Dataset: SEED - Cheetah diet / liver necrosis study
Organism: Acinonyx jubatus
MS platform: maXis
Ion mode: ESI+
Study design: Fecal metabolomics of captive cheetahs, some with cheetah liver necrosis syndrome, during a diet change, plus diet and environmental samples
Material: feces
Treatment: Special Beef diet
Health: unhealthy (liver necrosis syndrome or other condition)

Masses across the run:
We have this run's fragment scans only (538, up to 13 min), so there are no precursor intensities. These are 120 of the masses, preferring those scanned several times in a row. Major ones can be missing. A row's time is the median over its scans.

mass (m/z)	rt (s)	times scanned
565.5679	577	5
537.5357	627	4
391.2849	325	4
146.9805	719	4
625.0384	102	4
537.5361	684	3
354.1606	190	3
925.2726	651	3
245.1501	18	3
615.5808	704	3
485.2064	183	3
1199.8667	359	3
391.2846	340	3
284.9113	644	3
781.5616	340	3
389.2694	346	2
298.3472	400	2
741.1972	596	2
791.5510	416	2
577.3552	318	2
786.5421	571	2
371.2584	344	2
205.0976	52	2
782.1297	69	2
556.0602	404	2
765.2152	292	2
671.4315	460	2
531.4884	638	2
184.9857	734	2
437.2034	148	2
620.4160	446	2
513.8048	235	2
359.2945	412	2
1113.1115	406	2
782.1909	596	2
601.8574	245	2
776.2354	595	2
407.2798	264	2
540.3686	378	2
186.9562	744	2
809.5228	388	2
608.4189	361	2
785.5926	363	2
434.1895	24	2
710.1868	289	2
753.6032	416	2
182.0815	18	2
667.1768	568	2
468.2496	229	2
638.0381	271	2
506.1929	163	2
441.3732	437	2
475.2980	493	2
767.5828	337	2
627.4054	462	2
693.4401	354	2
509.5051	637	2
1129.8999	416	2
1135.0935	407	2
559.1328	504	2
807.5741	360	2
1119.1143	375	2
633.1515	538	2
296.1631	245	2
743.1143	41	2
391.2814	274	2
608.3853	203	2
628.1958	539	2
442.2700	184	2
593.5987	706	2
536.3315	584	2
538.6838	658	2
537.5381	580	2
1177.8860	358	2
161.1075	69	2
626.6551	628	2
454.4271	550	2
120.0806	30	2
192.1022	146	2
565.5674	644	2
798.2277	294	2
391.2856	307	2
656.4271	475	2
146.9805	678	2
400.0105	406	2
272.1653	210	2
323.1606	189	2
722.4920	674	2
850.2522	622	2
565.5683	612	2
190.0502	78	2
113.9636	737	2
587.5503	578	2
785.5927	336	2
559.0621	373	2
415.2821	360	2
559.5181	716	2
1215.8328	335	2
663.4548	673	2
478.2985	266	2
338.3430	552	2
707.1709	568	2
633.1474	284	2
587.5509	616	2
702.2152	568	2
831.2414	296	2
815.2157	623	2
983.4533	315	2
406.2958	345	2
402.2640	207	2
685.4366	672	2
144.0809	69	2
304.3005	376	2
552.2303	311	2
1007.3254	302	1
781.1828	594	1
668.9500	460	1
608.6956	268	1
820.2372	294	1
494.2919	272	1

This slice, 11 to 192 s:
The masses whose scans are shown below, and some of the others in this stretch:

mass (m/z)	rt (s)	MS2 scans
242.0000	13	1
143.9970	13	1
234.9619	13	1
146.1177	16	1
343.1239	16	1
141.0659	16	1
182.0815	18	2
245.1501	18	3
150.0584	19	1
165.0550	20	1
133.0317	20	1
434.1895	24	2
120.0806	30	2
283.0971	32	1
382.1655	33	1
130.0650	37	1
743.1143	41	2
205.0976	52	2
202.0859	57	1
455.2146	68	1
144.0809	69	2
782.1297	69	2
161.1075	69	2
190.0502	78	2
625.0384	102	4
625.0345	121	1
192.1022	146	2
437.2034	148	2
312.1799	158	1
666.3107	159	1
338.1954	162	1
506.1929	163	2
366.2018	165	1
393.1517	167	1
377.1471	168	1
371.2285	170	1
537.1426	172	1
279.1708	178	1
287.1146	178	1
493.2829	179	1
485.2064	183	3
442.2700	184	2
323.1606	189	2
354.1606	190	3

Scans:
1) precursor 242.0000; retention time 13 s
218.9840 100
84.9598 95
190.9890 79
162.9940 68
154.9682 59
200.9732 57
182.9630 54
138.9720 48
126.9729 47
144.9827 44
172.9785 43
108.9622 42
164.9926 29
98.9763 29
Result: Reads as inorganic or metal-containing ion.

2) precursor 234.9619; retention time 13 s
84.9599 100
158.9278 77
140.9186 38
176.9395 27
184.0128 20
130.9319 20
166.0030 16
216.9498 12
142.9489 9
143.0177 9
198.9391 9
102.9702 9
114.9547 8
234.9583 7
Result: Reads as inorganic or metal-containing ion.

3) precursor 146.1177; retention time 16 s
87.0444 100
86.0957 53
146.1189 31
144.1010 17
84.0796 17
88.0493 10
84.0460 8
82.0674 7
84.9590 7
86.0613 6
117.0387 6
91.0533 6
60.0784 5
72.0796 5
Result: Ion formula C7H16NO2+; adduct and structure open. A better scan would help confirm this.
Peaks: 86.0957 = C5H12N+ loss of C2H4O2; 87.0444 = C4H7O2+ loss of C3H9N; 146.1189 = precursor

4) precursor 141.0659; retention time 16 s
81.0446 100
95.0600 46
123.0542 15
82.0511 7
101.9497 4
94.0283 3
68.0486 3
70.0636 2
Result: Likely imidazole propionate, O=C(O)CCc1c[nH]cn1 (C6H8N2O2, [M+H]+). Class: Azoles.
Candidates for C6H8N2O2 [M+H]+, with the chance of each: imidazole propionate, O=C(O)CCc1c[nH]cn1 71%; none of these 29%
Peaks: 81.0446 = C4H5N2+ from *Cc1c[nH]cn1; 95.0600 = C5H7N2+ loss of CH2O2

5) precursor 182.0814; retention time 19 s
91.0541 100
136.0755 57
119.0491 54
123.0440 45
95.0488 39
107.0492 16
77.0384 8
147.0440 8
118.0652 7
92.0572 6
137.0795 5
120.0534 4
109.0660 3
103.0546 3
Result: Level 2: Tyrosine | C9H11NO3 | [M+H]+ | NC(Cc1ccc(O)cc1)C(=O)O. Class: Carboxylic acids and derivatives.
Peaks: 77.0384 = C6H5+ phenyl; 91.0541 = C7H7+ benzyl/tropylium; 95.0488 = C6H7O+ from *c1ccc(O)cc1; 103.0546 = C8H7+ loss of CH5NO3; 107.0492 = C7H7O+ hydroxybenzyl; 118.0652 = C8H8N+ loss of CH2O2 + H2O; 119.0491 = C8H7O+ loss of CH5NO2; 123.0440 = C7H7O2+ loss of C2H5NO; 136.0755 = C8H10NO+ tyrosine immonium; 147.0440 = C9H7O2+ loss of H2O + NH3

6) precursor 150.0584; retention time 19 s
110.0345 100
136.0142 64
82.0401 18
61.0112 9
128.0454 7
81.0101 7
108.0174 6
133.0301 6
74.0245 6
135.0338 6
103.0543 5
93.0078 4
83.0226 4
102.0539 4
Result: Ion formula probably C5H12NO2S+. Some main peaks are unassigned, so the spectrum may be mixed.

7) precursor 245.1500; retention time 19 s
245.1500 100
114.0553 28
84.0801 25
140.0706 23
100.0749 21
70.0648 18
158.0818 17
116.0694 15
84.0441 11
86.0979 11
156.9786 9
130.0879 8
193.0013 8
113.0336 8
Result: C11H21N2O4+; most likely C11H21N2O4 as [M]+. No structure assigned. Class: Carboxylic acids and derivatives.
Candidates for C11H21N2O4 [M]+, with the chance of each: C[N+](C)(C)C(CO)C(=O)N1CCCC1C(=O)O (in silico) 18%; none of these 82%
Peaks: 70.0648 = C4H8N+; 84.0441 = C4H6NO+; 84.0801 = C5H10N+; 100.0749 = C5H10NO+; 113.0336 = C4H5N2O2+; 114.0553 = C5H8NO2+; 140.0706 = C7H10NO2+; 158.0818 = C7H12NO3+ loss of C4H9NO; 245.1500 = precursor

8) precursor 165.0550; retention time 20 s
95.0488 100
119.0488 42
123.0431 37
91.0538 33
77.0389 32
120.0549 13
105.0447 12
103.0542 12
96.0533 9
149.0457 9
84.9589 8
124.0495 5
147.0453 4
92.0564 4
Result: Elutes with scan 5, and the two masses fit one molecule, C9H11NO3, as [M+H]+ there and [M+H-NH3]+ here. That would make the ion C9H9O3+.
Peaks: 77.0389 = C6H5+ loss of C3H4O3; 91.0538 = C7H7+ loss of C2H2O3; 95.0488 = C6H7O+ loss of C3H2O2; 103.0542 = C8H7+ loss of CH2O3; 119.0488 = C8H7O+ loss of CH2O2; 123.0431 = C7H7O2+ loss of C2H2O

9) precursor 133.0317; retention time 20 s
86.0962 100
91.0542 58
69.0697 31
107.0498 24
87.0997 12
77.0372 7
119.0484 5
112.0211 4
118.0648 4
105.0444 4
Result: Fragments with one fitting formula: 69.0697 C5H9+.

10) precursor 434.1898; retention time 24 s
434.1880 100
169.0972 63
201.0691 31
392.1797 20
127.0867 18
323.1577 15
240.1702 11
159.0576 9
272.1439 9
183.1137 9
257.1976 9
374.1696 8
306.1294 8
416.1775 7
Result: C17H32N5O4S2+; most likely C17H31N5O4S2 as [M+H]+. No structure assigned. A better scan would help confirm this.
Peaks: 127.0867 = C6H11N2O+; 169.0972 = C8H13N2O2+; 183.1137 = C9H15N2O2+; 240.1702 = C12H22N3O2+; 257.1976 = C12H25N4O2+; 306.1294 = C12H24N3O2S2+; 323.1577 = C12H27N4O2S2+; 416.1775 = C17H30N5O3S2+ loss of H2O; 434.1880 = precursor

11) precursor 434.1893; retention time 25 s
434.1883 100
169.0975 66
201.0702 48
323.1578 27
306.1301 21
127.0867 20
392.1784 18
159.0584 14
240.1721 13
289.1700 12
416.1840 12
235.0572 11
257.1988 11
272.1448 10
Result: C17H32N5O4S2+; most likely C17H31N5O4S2 as [M+H]+. No structure assigned. Class: Carboxylic acids and derivatives.
Peaks: 127.0867 = C6H11N2O+; 159.0584 = C6H11N2OS+; 169.0975 = C8H13N2O2+; 289.1700 = C12H25N4O2S+; 306.1301 = C12H24N3O2S2+; 323.1578 = C12H27N4O2S2+; 392.1784 = C15H30N5O3S2+ loss of C2H2O; 434.1883 = precursor

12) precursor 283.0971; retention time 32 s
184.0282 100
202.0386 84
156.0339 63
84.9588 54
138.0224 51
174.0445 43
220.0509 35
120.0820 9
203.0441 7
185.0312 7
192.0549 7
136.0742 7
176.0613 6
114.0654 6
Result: Reads as calcium adduct ion (CaC11H19N2O4+).

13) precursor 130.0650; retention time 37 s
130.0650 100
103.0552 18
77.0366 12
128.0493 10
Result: Ion formula C9H8N+; adduct and structure open. Possibly formed in the source.

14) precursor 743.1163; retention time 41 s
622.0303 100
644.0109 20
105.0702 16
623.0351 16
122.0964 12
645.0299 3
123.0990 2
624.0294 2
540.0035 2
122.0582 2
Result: Fragments with one fitting formula: 122.0964 C8H12N+, 105.0702 C8H9+.

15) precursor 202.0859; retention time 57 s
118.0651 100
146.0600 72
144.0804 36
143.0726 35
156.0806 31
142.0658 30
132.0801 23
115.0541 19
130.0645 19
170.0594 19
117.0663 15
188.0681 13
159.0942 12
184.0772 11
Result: Ion formula probably C7H13ClN5+. Some main peaks are unassigned, so the spectrum may be mixed.

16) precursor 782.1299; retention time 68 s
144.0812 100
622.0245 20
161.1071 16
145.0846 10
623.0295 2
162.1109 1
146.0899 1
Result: Fragments with one fitting formula: 161.1071 C10H13N2+, 144.0812 C10H10N+.

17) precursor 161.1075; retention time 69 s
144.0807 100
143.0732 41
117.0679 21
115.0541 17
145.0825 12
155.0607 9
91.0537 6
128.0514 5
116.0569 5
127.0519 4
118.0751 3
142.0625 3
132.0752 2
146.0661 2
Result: Likely Tryptamine, NCCc1c[nH]c2ccccc12 (C10H12N2, [M+H]+). Class: Indoles and derivatives.
Candidates for C10H12N2 [M+H]+, with the chance of each: Tryptamine, NCCc1c[nH]c2ccccc12 83%; none of these 17%
Peaks: 91.0537 = C7H7+ loss of C3H6N2; 115.0541 = C9H7+ loss of CH6N2; 143.0732 = C10H9N+•; 144.0807 = C10H10N+ loss of NH3

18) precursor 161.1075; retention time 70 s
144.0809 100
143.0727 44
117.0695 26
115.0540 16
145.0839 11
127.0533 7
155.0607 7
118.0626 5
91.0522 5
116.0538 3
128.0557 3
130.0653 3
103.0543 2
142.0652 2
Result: Likely Tryptamine, NCCc1c[nH]c2ccccc12 (C10H12N2, [M+H]+). Class: Indoles and derivatives.
Candidates for C10H12N2 [M+H]+, with the chance of each: Tryptamine, NCCc1c[nH]c2ccccc12 83%; none of these 17%
Peaks: 115.0540 = C9H7+ loss of CH6N2; 117.0695 = C9H9+ loss of CH4N2; 143.0727 = C10H9N+•; 144.0809 = C10H10N+ loss of NH3

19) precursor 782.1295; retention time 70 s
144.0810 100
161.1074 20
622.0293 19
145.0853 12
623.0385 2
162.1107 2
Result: Fragments with one fitting formula: 161.1074 C10H13N2+, 144.0810 C10H10N+.

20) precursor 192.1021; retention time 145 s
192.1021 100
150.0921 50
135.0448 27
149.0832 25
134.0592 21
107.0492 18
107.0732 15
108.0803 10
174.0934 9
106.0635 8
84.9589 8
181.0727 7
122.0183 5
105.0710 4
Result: Ion formula C11H14NO2+; adduct and structure open. A better scan would help confirm this.
Peaks: 107.0492 = C7H7O+ loss of C4H7NO; 107.0732 = C7H9N+•; 108.0803 = C7H10N+ loss of C4H4O2; 134.0592 = C8H8NO+ loss of C3H6O; 135.0448 = C8H7O2+ loss of C3H7N; 149.0832 = C9H11NO+•; 150.0921 = C9H12NO+ loss of C2H2O; 192.1021 = precursor

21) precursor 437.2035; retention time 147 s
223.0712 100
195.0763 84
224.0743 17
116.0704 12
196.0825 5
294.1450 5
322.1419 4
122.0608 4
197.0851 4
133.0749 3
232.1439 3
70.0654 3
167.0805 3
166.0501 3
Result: Ion formula probably C20H29N4O7+.
Peaks: 116.0704 = C5H10NO2+; 195.0763 = C9H11N2O3+; 223.0712 = C10H11N2O4+; 294.1450 = C14H20N3O4+

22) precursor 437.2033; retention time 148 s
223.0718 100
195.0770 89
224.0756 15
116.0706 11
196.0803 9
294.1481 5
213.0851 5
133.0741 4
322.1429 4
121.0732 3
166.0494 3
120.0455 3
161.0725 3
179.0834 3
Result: Ion formula probably C20H29N4O7+.
Peaks: 116.0706 = C5H10NO2+; 195.0770 = C9H11N2O3+; 223.0718 = C10H11N2O4+; 294.1481 = C19H20NO2+

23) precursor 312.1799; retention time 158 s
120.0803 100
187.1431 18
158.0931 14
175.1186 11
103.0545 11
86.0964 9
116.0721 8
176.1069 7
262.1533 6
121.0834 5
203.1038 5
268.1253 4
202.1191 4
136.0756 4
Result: Fragments with one fitting formula: 120.0803 C8H10N+, 103.0545 C8H7+, 86.0964 C5H12N+. Tentative formulas, best first: C16H26NO5+ 0.28.

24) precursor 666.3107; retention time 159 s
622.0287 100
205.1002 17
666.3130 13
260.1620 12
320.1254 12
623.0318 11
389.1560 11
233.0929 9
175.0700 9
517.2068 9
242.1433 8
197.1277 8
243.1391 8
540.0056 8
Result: Ion formula probably C26H48N7O11S+. A better scan would help confirm this. Some main peaks are unassigned, so the spectrum may be mixed.

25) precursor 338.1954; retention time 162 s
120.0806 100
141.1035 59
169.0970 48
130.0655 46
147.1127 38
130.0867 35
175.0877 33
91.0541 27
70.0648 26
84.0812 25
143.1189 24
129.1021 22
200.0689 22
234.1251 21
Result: Fragments with one fitting formula: 147.1127 C6H15N2O2+, 130.0867 C6H12NO2+, 130.0655 C9H8N+, 129.1021 C6H13N2O+, 120.0806 C8H10N+, 91.0541 C7H7+, 84.0812 C5H10N+, 70.0648 C4H8N+.

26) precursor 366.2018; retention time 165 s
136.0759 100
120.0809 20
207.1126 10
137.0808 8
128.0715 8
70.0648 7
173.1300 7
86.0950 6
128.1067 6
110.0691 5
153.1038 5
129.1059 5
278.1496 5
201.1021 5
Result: C18H28N3O5+; most likely C18H27N3O5 as [M+H]+. No structure assigned.
Candidates for C18H27N3O5 [M+H]+, with the chance of each: Ala-Tyr-Leu, CC(C)CC(NC(=O)C(Cc1ccc(O)cc1)NC(=O)C(C)N)C(=O)O 5%; Ala-Tyr-Ile, CCC(C)C(NC(=O)C(Cc1ccc(O)cc1)NC(=O)C(C)N)C(=O)O 4%; Tyr-Ala-Leu, CC(C)CC(NC(=O)C(C)NC(=O)C(N)Cc1ccc(O)cc1)C(=O)O 4%; none of these 87%
Peaks: 70.0648 = C4H8N+; 120.0809 = C8H10N+; 128.0715 = C6H10NO2+; 128.1067 = C7H14NO+; 136.0759 = C8H10NO+; 201.1021 = C12H13N2O+; 207.1126 = C11H15N2O2+; 278.1496 = C14H20N3O3+ loss of C4H8O2

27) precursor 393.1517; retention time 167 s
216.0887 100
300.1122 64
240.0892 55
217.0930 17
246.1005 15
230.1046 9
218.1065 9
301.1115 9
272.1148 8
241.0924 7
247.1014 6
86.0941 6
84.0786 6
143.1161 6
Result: [M+H]+ of C16H20N6O6; best candidate, uncertain: COC(=O)NC(C(=O)OC)C(O)Cc1c(C)nc2n(C)c3nc[nH]c3c(=O)n12. Class: Carboxylic acids and derivatives.
Candidates for C16H20N6O6 [M+H]+, with the chance of each: COC(=O)NC(C(=O)OC)C(O)Cc1c(C)nc2n(C)c3nc[nH]c3c(=O)n12 63%; COC(=O)NC(CC(O)c1c(C)nc2n(C)c3nc[nH]c3c(=O)n12)C(=O)OC (in silico) 3%; none of these 34%
Peaks: 216.0887 = C10H10N5O+; 240.0892 = C14H12N2O2+•; 246.1005 = C13H14N2O3+•; 272.1148 = C13H14N5O2+

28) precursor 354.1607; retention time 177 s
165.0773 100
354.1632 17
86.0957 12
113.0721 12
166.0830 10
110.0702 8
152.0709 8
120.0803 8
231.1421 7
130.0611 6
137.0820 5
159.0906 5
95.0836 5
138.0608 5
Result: Fragments with one fitting formula: 152.0709 C8H10NO2+, 137.0820 C6H9N4+, 120.0803 C8H10N+, 86.0957 C5H12N+.

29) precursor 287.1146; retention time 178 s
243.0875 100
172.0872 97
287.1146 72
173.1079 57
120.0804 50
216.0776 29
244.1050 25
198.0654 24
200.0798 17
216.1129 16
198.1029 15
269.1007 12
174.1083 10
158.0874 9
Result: Likely 10-(2-hydroxyethyl)-7,8-dimethylbenzo[g]pteridine-2,4-dione, Cc1cc2nc3c(=O)[nH]c(=O)nc-3n(CCO)c2cc1C (C14H14N4O3, [M+H]+). Class: Pteridines and derivatives.
Candidates for C14H14N4O3 [M+H]+, with the chance of each: 10-(2-hydroxyethyl)-7,8-dimethylbenzo[g]pteridine-2,4-dione, Cc1cc2nc3c(=O)[nH]c(=O)nc-3n(CCO)c2cc1C 76%; none of these 24%
Peaks: 120.0804 = C8H10N+; 172.0872 = C10H10N3+; 173.1079 = C11H13N2+; 198.0654 = C11H8N3O+ loss of C3H7NO2; 198.1029 = C12H12N3+ loss of C2H3NO3; 216.0776 = C11H10N3O2+ loss of C3H5NO; 216.1129 = C12H14N3O+ loss of C2HNO2; 243.0875 = C12H11N4O2+ loss of C2H4O; 287.1146 = precursor

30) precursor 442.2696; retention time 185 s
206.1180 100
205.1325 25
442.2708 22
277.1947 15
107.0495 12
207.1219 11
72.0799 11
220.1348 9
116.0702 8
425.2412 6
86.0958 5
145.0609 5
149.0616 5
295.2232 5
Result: C25H36N3O4+; most likely C25H35N3O4 as [M+H]+. No structure assigned. Class: Phenols.
Candidates for C25H35N3O4 [M+H]+, with the chance of each: NCCCCN(CCCNC(=O)CCc1ccc(O)cc1)C(=O)CCc1ccc(O)cc1 (in silico) 11%; O=C(CCc1ccc(O)cc1)NCCCCNCCCNC(=O)CCc1ccc(O)cc1 (in silico) 5%; none of these 84%
Peaks: 72.0799 = C4H10N+; 86.0958 = C5H12N+; 107.0495 = C7H7O+; 116.0702 = C5H10NO2+; 145.0609 = C5H9N2O3+; 206.1180 = C12H16NO2+; 277.1947 = C21H25+; 442.2708 = precursor

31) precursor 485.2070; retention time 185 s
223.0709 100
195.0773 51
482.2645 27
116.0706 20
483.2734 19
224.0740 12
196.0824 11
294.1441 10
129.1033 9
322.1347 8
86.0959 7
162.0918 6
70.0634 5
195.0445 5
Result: Fragments with one fitting formula: 116.0706 C5H10NO2+, 86.0959 C5H12N+.

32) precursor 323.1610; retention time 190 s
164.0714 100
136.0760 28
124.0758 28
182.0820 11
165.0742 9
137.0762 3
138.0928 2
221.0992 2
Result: Ion formula probably C16H23N2O5+.
Peaks: 124.0758 = C7H10NO+; 136.0760 = C8H10NO+; 164.0714 = C9H10NO2+; 182.0820 = C9H12NO3+

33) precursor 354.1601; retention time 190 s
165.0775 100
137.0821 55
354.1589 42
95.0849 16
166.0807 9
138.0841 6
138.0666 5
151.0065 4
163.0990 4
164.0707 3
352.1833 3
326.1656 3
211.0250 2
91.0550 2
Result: Fragments with one fitting formula: 137.0821 C6H9N4+, 95.0849 C7H11+.

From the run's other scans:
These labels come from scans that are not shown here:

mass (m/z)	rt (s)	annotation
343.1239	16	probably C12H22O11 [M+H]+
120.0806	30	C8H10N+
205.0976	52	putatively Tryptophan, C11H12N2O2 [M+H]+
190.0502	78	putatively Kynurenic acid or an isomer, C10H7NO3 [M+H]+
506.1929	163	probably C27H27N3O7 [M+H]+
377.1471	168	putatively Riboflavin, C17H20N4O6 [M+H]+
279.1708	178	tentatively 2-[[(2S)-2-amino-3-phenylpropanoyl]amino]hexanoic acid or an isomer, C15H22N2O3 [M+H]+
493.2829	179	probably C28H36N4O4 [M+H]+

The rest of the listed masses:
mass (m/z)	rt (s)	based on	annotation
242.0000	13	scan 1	probably an inorganic or metal-containing ion
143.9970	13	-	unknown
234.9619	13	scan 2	probably an inorganic or metal-containing ion
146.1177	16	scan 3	probably C7H16NO2+
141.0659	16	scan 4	likely imidazole propionate, C6H8N2O2 [M+H]+
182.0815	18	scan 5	putatively Tyrosine, C9H11NO3 [M+H]+
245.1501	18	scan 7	probably C11H21N2O4 [M]+
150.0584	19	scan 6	tentatively C5H12NO2S+ (the spectrum may be mixed)
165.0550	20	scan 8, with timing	probably [M+H-NH3]+ of the molecule that gives 182.0815 (putatively Tyrosine)
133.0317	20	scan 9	unknown
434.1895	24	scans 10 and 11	probably C17H31N5O4S2 [M+H]+
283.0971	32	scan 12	probably a calcium adduct ion
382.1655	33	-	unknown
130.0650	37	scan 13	probably C9H8N+
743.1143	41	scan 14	unknown
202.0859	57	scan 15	tentatively C7H13ClN5+ (the spectrum may be mixed)
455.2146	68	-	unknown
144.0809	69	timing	probably [M+H-NH3]+ of the molecule that gives 161.1075 (likely Tryptamine)
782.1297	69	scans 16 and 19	unknown
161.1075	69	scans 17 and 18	likely Tryptamine, C10H12N2 [M+H]+
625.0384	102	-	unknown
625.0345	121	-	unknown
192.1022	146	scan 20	probably C11H14NO2+
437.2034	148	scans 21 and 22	tentatively C20H29N4O7+
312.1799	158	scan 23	unknown
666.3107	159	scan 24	tentatively C26H48N7O11S+ (the spectrum may be mixed)
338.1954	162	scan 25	unknown
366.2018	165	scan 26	probably C18H27N3O5 [M+H]+
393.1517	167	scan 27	tentatively COC(=O)NC(C(=O)OC)C(O)Cc1c(C)nc2n(C)c3nc[nH]c3c(=O)n12, C16H20N6O6 [M+H]+
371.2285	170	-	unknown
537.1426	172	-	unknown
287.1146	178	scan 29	likely 10-(2-hydroxyethyl)-7,8-dimethylbenzo[g]pteridine-2,4-dione, C14H14N4O3 [M+H]+
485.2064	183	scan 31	unknown
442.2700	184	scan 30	probably C25H35N3O4 [M+H]+
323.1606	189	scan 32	tentatively C16H23N2O5+
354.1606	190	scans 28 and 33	unknown

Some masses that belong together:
- At 18 s, 2 masses probably come from one molecule, putatively Tyrosine (C9H11NO3): 182.0815 [M+H]+ and 165.0550 [M+H-NH3]+.
- At 69 s, 2 masses probably come from one molecule, likely Tryptamine (C10H12N2): 161.1075 [M+H]+ and 144.0809 [M+H-NH3]+.